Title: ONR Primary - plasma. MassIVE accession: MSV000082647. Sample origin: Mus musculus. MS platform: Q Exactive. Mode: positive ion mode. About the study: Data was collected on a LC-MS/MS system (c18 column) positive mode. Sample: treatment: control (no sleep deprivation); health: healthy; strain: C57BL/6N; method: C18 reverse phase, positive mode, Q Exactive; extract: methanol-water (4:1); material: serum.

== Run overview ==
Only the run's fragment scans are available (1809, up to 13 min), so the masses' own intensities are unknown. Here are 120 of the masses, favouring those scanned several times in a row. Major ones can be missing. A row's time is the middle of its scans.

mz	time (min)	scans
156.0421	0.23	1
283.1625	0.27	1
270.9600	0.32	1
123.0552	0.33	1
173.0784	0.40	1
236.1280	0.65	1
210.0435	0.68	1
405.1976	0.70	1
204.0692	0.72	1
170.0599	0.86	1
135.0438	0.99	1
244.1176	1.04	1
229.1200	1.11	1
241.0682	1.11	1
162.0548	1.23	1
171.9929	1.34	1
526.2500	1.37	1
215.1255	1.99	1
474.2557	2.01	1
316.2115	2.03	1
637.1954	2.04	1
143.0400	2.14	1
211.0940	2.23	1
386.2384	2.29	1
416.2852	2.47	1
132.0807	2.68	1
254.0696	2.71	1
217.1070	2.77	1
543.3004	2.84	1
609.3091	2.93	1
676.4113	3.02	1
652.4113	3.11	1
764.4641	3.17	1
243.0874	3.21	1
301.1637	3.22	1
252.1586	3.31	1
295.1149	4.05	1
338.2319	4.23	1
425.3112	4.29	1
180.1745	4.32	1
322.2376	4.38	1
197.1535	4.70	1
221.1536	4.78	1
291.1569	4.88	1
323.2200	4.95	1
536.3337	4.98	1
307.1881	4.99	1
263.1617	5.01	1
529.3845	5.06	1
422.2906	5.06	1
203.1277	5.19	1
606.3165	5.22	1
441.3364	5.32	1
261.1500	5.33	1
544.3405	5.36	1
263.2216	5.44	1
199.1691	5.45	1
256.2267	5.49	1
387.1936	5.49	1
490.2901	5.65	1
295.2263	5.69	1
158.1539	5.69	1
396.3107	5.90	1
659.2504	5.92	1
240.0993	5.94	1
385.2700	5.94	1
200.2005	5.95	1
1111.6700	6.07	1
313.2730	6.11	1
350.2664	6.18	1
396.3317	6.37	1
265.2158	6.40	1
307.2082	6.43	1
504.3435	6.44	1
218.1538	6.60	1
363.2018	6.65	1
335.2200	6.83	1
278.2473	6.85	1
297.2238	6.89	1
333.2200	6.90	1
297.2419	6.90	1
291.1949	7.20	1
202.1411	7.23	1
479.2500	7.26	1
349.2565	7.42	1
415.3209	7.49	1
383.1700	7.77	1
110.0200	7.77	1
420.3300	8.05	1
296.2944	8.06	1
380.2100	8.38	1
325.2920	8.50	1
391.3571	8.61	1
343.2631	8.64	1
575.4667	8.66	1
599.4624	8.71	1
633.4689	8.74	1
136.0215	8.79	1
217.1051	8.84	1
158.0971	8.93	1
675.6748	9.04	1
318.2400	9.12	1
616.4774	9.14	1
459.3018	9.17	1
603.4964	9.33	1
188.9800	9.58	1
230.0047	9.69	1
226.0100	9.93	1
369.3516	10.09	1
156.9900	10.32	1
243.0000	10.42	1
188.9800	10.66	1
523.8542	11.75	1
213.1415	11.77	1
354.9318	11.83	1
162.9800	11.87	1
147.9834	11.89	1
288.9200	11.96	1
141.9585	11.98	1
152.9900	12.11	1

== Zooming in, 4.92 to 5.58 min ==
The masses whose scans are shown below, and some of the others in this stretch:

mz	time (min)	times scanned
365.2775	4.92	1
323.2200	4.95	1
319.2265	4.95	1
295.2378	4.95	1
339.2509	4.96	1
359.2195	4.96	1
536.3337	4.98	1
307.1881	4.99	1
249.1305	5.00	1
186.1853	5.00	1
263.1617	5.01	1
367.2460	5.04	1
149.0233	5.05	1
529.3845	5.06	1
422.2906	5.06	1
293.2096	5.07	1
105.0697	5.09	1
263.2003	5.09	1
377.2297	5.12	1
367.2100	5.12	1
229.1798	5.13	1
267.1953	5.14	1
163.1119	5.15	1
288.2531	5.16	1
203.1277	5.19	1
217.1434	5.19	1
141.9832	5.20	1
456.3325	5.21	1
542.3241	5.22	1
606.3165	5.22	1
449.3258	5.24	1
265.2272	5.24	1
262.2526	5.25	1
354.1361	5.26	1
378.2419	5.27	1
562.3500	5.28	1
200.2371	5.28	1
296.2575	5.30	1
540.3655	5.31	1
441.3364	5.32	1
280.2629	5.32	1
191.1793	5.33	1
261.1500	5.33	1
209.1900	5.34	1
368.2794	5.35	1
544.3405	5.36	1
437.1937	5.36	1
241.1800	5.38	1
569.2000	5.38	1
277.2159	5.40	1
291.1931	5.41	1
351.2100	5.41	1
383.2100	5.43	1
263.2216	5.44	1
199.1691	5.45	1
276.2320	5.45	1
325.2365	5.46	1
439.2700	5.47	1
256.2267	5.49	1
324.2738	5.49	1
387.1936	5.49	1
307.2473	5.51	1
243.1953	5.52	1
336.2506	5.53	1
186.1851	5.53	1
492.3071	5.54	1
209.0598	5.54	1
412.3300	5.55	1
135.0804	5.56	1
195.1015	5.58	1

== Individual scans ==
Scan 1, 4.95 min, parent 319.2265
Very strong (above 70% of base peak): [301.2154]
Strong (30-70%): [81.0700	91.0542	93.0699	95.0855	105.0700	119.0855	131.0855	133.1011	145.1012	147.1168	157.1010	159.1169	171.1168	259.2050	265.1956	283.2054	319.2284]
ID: Fragment formulas: 301.2154 C20H29O2+, 131.0855 C10H11+. Ion formula C20H31O3+; adduct and structure open. Estimated probability 1.00.

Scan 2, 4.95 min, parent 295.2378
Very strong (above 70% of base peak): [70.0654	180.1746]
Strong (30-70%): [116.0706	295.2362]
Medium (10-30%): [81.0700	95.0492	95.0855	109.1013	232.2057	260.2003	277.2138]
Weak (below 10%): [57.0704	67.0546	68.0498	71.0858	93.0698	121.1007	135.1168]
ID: Ion formula probably C17H31N2O2+. This ion alone may not settle the call. Estimated probability 0.87.

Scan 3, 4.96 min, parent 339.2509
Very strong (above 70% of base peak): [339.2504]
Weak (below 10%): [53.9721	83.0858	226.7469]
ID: Ion formula probably C18H36NaO4+. This ion alone may not settle the call.

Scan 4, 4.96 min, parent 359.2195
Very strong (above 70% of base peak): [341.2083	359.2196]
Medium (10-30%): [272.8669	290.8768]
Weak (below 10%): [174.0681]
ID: Ion formula C20H32NaO4+; adduct and structure open. Estimated probability 0.92.

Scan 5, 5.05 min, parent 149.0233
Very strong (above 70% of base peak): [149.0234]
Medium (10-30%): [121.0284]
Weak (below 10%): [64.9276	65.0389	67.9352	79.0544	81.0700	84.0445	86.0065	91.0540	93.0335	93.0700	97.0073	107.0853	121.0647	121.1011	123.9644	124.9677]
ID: Fragments: 121.0284 C7H5O2+, 65.0389 C5H5+. Ion formula C8H5O3+; adduct and structure open. Estimated probability 1.00.

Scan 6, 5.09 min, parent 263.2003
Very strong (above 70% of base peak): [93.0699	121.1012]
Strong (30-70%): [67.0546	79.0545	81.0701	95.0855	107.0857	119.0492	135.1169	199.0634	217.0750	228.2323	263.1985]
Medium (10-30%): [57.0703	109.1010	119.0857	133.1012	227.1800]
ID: Assigned ions: 121.1012 C9H13+, 93.0699 C7H9+. Ion formula C17H27O2+; adduct and structure open. Estimated probability 1.00.

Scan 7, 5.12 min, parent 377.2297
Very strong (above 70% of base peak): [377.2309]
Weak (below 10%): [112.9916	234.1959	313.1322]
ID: Ion formula probably C20H34NaO5+.

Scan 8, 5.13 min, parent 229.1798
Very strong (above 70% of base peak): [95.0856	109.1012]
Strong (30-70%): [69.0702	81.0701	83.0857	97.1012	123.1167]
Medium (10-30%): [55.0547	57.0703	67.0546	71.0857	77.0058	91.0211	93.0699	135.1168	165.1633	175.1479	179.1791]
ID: Assigned product ions: 109.1012 C8H13+, 95.0856 C7H11+. Ion C13H25O3+, likely [M+H]+ of C13H24O3; structure open. Estimated probability 0.86.
Structure candidates for C13H24O3 [M+H]+, most likely first:
  12-keto tridecanoic acid, CC(=O)CCCCCCCCCCC(=O)O 15%
  something else 85%

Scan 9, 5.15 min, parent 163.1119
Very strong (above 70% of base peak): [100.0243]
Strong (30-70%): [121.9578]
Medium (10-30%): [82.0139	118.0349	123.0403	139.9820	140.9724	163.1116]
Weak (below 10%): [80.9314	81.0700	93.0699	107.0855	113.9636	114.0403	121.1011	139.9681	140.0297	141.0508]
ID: Ion formula C11H15O+; adduct and structure open. May be an in-source fragment. Some main peaks are unassigned, so the spectrum may be mixed.

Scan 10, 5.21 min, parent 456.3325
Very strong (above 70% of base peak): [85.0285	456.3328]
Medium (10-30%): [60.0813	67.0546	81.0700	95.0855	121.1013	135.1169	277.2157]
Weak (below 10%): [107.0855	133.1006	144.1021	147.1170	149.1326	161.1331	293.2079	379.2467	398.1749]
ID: Fragment formulas: 277.2157 C18H29O2+, 121.1013 C9H13+, 95.0855 C7H11+, 85.0285 C4H5O2+, 67.0546 C5H7+, 60.0813 C3H10N+. Level 3: CAR 18:2;O2 | C25H45NO6 | [M+H]+.

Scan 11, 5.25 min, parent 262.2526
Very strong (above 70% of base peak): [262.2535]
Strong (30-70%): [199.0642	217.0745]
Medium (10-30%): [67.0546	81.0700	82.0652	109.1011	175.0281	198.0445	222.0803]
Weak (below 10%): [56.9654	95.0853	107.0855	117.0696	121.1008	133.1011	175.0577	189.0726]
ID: Ion formula C18H32N+; adduct and structure open. This ion alone may not settle the call. Some main peaks are unassigned, so the spectrum may be mixed.

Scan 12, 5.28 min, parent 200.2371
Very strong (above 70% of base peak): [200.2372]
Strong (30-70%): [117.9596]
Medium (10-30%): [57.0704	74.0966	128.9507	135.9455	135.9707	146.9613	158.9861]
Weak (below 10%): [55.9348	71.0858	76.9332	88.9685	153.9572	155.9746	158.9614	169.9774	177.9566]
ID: Assigned product ions: 74.0966 C4H12N+, 57.0704 C4H9+. Ion formula probably C13H30N+. Some main peaks are unassigned, so the spectrum may be mixed.

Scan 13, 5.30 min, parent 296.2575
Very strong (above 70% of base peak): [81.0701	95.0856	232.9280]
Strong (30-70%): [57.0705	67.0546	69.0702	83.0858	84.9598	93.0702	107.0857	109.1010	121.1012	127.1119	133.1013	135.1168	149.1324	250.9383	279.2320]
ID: Ion C18H34NO2+, likely [M+NH4]+ of C18H30O2; structure open. This scan alone may not settle the call. Estimated probability 0.75.

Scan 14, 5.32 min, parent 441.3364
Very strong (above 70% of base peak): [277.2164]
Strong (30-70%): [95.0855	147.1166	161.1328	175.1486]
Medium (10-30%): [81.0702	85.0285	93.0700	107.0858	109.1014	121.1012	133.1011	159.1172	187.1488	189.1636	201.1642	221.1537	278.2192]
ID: Assigned ions: 277.2164 C18H29O2+, 175.1486 C13H19+, 161.1328 C12H17+, 147.1166 C11H15+, 95.0855 C7H11+, 81.0702 C6H9+. Ion formula C29H45O3+; adduct and structure open. Estimated probability 1.00.

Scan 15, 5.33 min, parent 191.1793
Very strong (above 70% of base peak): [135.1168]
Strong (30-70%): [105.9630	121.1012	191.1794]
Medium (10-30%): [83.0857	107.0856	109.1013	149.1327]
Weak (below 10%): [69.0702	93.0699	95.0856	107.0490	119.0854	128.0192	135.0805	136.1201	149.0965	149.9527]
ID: Assigned ions: 135.1168 C10H15+, 121.1012 C9H13+, 107.0856 C8H11+. Ion formula C14H23+; adduct and structure open. Estimated probability 1.00.

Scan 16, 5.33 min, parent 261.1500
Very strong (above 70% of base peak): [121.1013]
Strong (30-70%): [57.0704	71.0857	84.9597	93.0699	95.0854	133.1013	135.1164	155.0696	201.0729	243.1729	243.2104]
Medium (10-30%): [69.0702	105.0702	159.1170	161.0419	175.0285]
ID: Fragments with one fitting formula: 133.1013 C10H13+, 121.1013 C9H13+, 95.0854 C7H11+, 71.0857 C5H11+, 57.0704 C4H9+.

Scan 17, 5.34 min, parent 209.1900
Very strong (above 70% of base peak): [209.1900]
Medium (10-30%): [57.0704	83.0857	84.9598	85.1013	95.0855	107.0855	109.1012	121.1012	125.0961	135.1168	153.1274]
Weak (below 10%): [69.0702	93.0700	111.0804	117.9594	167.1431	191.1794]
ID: Assigned product ions: 153.1274 C10H17O+, 135.1168 C10H15+. Ion formula C14H25O+; adduct and structure open. Estimated probability 1.00.

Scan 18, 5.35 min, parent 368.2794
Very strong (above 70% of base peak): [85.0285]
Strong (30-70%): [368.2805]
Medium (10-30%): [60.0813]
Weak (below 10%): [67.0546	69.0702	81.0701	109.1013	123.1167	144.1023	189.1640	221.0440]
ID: Fragment formulas: 189.1640 C14H21+, 85.0285 C4H5O2+, 60.0813 C3H10N+. Ion formula C21H38NO4+; adduct and structure open. Estimated probability 1.00. Likely class: Fatty Acyls.

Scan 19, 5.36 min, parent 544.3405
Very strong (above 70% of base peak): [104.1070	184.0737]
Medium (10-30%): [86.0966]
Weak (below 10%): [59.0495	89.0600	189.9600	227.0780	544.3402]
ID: Fragments: 184.0737 C5H15NO4P+, 104.1070 C5H14NO+, 86.0966 C5H12N+, 59.0495 C3H7O+. Lipid: LPC 20:4 (C28H50NO7P, [M+H]+). Double-bond position and branching are not determined.

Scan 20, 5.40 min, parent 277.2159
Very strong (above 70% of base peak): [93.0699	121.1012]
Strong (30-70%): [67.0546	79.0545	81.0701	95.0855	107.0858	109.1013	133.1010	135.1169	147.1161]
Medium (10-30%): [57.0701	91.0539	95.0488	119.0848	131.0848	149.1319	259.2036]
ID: Assigned ions: 135.1169 C10H15+, 121.1012 C9H13+, 107.0858 C8H11+, 95.0855 C7H11+, 93.0699 C7H9+, 81.0701 C6H9+. Ion formula C18H29O2+; adduct and structure open. Estimated probability 1.00.

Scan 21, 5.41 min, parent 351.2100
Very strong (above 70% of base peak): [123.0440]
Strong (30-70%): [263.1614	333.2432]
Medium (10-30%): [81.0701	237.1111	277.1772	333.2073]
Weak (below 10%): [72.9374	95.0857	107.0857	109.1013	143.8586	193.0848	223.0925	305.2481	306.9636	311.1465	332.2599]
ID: Fragments with one fitting formula: 123.0440 C7H7O2+, 109.1013 C8H13+, 107.0857 C8H11+, 95.0857 C7H11+, 81.0701 C6H9+.

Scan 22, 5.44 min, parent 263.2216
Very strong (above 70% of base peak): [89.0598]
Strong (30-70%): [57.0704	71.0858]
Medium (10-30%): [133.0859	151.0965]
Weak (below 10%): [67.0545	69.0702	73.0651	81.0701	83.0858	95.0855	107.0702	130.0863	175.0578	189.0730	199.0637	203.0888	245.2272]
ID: Assigned product ions: 71.0858 C5H11+, 57.0704 C4H9+. [M+H]+ of C14H30O4, probably 2-[2-(2-octoxyethoxy)ethoxy]ethanol, CCCCCCCCOCCOCCOCCO. Estimated probability 0.70. Likely class: Organooxygen compounds.
Structure candidates for C14H30O4 [M+H]+, most likely first:
  2-[2-(2-octoxyethoxy)ethoxy]ethanol, CCCCCCCCOCCOCCOCCO 70%
  2-[2-[2-(2-ethylhexoxy)ethoxy]ethoxy]ethanol, CCCCC(CC)COCCOCCOCCO 4%
  something else 26%

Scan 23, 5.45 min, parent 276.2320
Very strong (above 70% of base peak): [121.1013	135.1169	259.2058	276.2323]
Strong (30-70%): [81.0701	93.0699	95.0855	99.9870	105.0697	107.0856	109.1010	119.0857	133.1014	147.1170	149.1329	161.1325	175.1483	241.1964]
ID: Assigned ions: 259.2058 C18H27O+, 161.1325 C12H17+, 135.1169 C10H15+, 121.1013 C9H13+, 107.0856 C8H11+, 93.0699 C7H9+. Ion formula C18H30NO+; adduct and structure open. Estimated probability 0.97.

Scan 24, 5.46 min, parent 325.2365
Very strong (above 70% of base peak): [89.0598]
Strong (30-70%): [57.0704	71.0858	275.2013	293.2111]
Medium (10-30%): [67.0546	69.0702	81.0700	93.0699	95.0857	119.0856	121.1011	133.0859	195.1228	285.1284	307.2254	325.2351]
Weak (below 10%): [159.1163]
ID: Peaks explained: 293.2111 C18H29O3+, 275.2013 C18H27O2+, 71.0858 C5H11+. Ion formula probably C19H33O4+. Estimated probability 0.84.

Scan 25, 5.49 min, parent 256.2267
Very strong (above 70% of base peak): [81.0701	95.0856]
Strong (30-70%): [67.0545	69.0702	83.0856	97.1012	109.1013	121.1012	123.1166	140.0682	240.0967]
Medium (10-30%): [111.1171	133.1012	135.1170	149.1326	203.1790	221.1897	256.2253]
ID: Fragment formulas: 95.0856 C7H11+, 81.0701 C6H9+. Ion formula C15H30NO2+; adduct and structure open. Estimated probability 1.00.

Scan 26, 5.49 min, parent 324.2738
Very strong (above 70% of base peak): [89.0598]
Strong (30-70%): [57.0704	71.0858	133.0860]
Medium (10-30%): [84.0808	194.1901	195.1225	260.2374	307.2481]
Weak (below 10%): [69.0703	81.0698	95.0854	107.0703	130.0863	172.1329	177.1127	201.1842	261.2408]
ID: Fragments: 133.0860 C6H13O3+, 89.0598 C4H9O2+, 71.0858 C5H11+, 57.0704 C4H9+. [M+NH4]+ of C16H34O5; best candidate, uncertain: CCCCCCCCOCCOCCOCCOCCO. Estimated probability 0.62. Likely class: Organooxygen compounds.
Structure candidates for C16H34O5 [M+NH4]+, most likely first:
  CCCCCCCCOCCOCCOCCOCCO 62%
  something else 38%

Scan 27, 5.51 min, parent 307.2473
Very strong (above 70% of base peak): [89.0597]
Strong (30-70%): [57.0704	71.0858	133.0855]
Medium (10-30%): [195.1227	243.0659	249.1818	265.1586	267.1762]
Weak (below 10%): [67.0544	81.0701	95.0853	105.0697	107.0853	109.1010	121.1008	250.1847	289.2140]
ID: Appears at about the same time as scan 26, and together they fit one molecule, C16H34O5, as [M+NH4]+ there and [M+H]+ here. So this ion is probably C16H35O5+.
Structure candidates for C16H34O5 [M+H]+, most likely first:
  CCCCCCCCOCCOCCOCCOCCO 42%
  something else 58%

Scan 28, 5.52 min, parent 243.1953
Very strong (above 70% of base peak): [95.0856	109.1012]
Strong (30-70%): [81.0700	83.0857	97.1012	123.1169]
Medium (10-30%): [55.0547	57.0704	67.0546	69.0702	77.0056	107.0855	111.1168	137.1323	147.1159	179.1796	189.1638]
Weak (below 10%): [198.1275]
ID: Fragments: 109.1012 C8H13+, 95.0856 C7H11+. Ion C14H27O3+, likely [M+H]+ of C14H26O3; structure open. Estimated probability 0.92. Likely class: Fatty Acyls.
Structure candidates for C14H26O3 [M+H]+, most likely first:
  13-keto myristic acid, CC(=O)CCCCCCCCCCCC(=O)O 12%
  something else 88%

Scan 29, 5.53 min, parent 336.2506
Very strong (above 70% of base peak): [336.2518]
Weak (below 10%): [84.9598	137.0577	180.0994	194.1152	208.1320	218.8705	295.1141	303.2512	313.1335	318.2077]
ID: Assigned product ions: 194.1152 C9H17NNaO2+, 180.0994 C8H15NNaO2+, 137.0577 C6H10NaO2+. Ion formula probably C18H35NNaO3+. Estimated probability 0.66.

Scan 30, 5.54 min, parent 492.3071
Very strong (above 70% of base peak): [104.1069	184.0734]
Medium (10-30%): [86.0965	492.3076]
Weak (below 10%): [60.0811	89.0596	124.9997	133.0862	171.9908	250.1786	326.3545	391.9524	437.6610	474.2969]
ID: Assigned product ions: 184.0734 C5H15NO4P+, 104.1069 C5H14NO+, 86.0965 C5H12N+. Fragments are those of a lysophosphatidylcholine. Mass fits LPC 16:2, C24H46NO7P, as [M+H]+. Double-bond position and branching are not determined.

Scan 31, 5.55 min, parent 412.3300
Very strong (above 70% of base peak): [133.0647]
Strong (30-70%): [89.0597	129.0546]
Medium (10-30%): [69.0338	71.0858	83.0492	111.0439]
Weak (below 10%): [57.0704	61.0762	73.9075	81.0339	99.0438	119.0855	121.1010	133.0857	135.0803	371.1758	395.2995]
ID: Fragments with one fitting formula: 129.0546 C6H9O3+, 111.0439 C6H7O2+, 89.0597 C4H9O2+, 83.0492 C5H7O+, 71.0858 C5H11+. Often a marker: 89.0597 (polyethylene glycol unit); isomers are possible.

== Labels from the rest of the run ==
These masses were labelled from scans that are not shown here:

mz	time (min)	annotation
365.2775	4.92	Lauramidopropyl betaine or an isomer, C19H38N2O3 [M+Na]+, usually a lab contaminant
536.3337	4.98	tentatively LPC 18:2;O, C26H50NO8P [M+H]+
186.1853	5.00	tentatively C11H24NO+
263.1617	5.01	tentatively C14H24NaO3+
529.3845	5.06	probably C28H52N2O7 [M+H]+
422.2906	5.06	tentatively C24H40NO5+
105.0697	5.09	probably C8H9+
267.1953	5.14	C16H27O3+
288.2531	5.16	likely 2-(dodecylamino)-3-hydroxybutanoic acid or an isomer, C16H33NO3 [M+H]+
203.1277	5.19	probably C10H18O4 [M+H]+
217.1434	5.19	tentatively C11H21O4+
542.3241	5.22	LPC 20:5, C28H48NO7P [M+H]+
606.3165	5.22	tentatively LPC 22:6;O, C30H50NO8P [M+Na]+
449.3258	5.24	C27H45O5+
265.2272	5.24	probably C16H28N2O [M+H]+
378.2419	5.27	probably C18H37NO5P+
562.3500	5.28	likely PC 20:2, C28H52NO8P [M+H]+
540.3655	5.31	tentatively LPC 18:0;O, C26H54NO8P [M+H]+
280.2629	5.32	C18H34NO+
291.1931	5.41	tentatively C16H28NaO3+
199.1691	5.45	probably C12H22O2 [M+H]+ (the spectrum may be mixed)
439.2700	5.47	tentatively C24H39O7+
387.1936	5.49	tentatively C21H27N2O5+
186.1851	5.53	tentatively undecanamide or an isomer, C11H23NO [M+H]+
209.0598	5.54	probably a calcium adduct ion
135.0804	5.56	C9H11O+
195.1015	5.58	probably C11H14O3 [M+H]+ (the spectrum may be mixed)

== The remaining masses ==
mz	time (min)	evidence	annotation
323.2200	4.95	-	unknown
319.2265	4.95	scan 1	C20H31O3+
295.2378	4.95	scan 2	tentatively C17H31N2O2+
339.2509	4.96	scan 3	tentatively C18H36NaO4+
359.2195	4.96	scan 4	C20H32NaO4+
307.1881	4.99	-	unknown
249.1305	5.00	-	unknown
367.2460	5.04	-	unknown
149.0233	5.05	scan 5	C8H5O3+
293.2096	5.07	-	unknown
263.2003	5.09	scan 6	C17H27O2+
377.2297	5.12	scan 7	tentatively C20H34NaO5+
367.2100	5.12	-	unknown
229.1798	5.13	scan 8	probably C13H24O3 [M+H]+
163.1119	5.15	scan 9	probably C11H15O+ (the spectrum may be mixed)
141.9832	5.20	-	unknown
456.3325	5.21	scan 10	CAR 18:2;O2, C25H45NO6 [M+H]+
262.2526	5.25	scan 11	probably C18H32N+ (the spectrum may be mixed)
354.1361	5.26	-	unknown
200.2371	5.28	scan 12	tentatively C13H30N+ (the spectrum may be mixed)
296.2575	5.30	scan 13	probably C18H30O2 [M+NH4]+
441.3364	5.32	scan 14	C29H45O3+
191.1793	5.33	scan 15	C14H23+
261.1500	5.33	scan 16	unknown
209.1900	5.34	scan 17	C14H25O+
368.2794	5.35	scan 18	C21H38NO4+
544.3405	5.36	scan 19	LPC 20:4, C28H50NO7P [M+H]+
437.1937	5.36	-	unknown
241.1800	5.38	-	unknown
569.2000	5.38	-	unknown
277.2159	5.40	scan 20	C18H29O2+
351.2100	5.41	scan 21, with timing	probably [M+2Na-H]+ of the molecule that gives 324.2738 (tentatively CCCCCCCCOCCOCCOCCOCCO), usually a lab contaminant
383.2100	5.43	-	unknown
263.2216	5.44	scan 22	likely 2-[2-(2-octoxyethoxy)ethoxy]ethanol, C14H30O4 [M+H]+, usually a lab contaminant
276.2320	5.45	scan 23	C18H30NO+
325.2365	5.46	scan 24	tentatively C19H33O4+
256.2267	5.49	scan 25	C15H30NO2+
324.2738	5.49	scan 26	tentatively CCCCCCCCOCCOCCOCCOCCO, C16H34O5 [M+NH4]+, usually a lab contaminant
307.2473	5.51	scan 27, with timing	probably [M+H]+ of the molecule that gives 324.2738 (tentatively CCCCCCCCOCCOCCOCCOCCO), usually a lab contaminant
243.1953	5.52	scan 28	probably C14H26O3 [M+H]+
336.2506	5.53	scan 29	tentatively C18H35NNaO3+
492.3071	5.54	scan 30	LPC 16:2, C24H46NO7P [M+H]+
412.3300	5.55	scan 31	unknown

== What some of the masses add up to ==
- At 5.49 min, 3 masses probably come from one molecule, tentatively CCCCCCCCOCCOCCOCCOCCO (C16H34O5), usually a lab contaminant: 324.2738 [M+NH4]+, 307.2473 [M+H]+ and 351.2100 [M+2Na-H]+.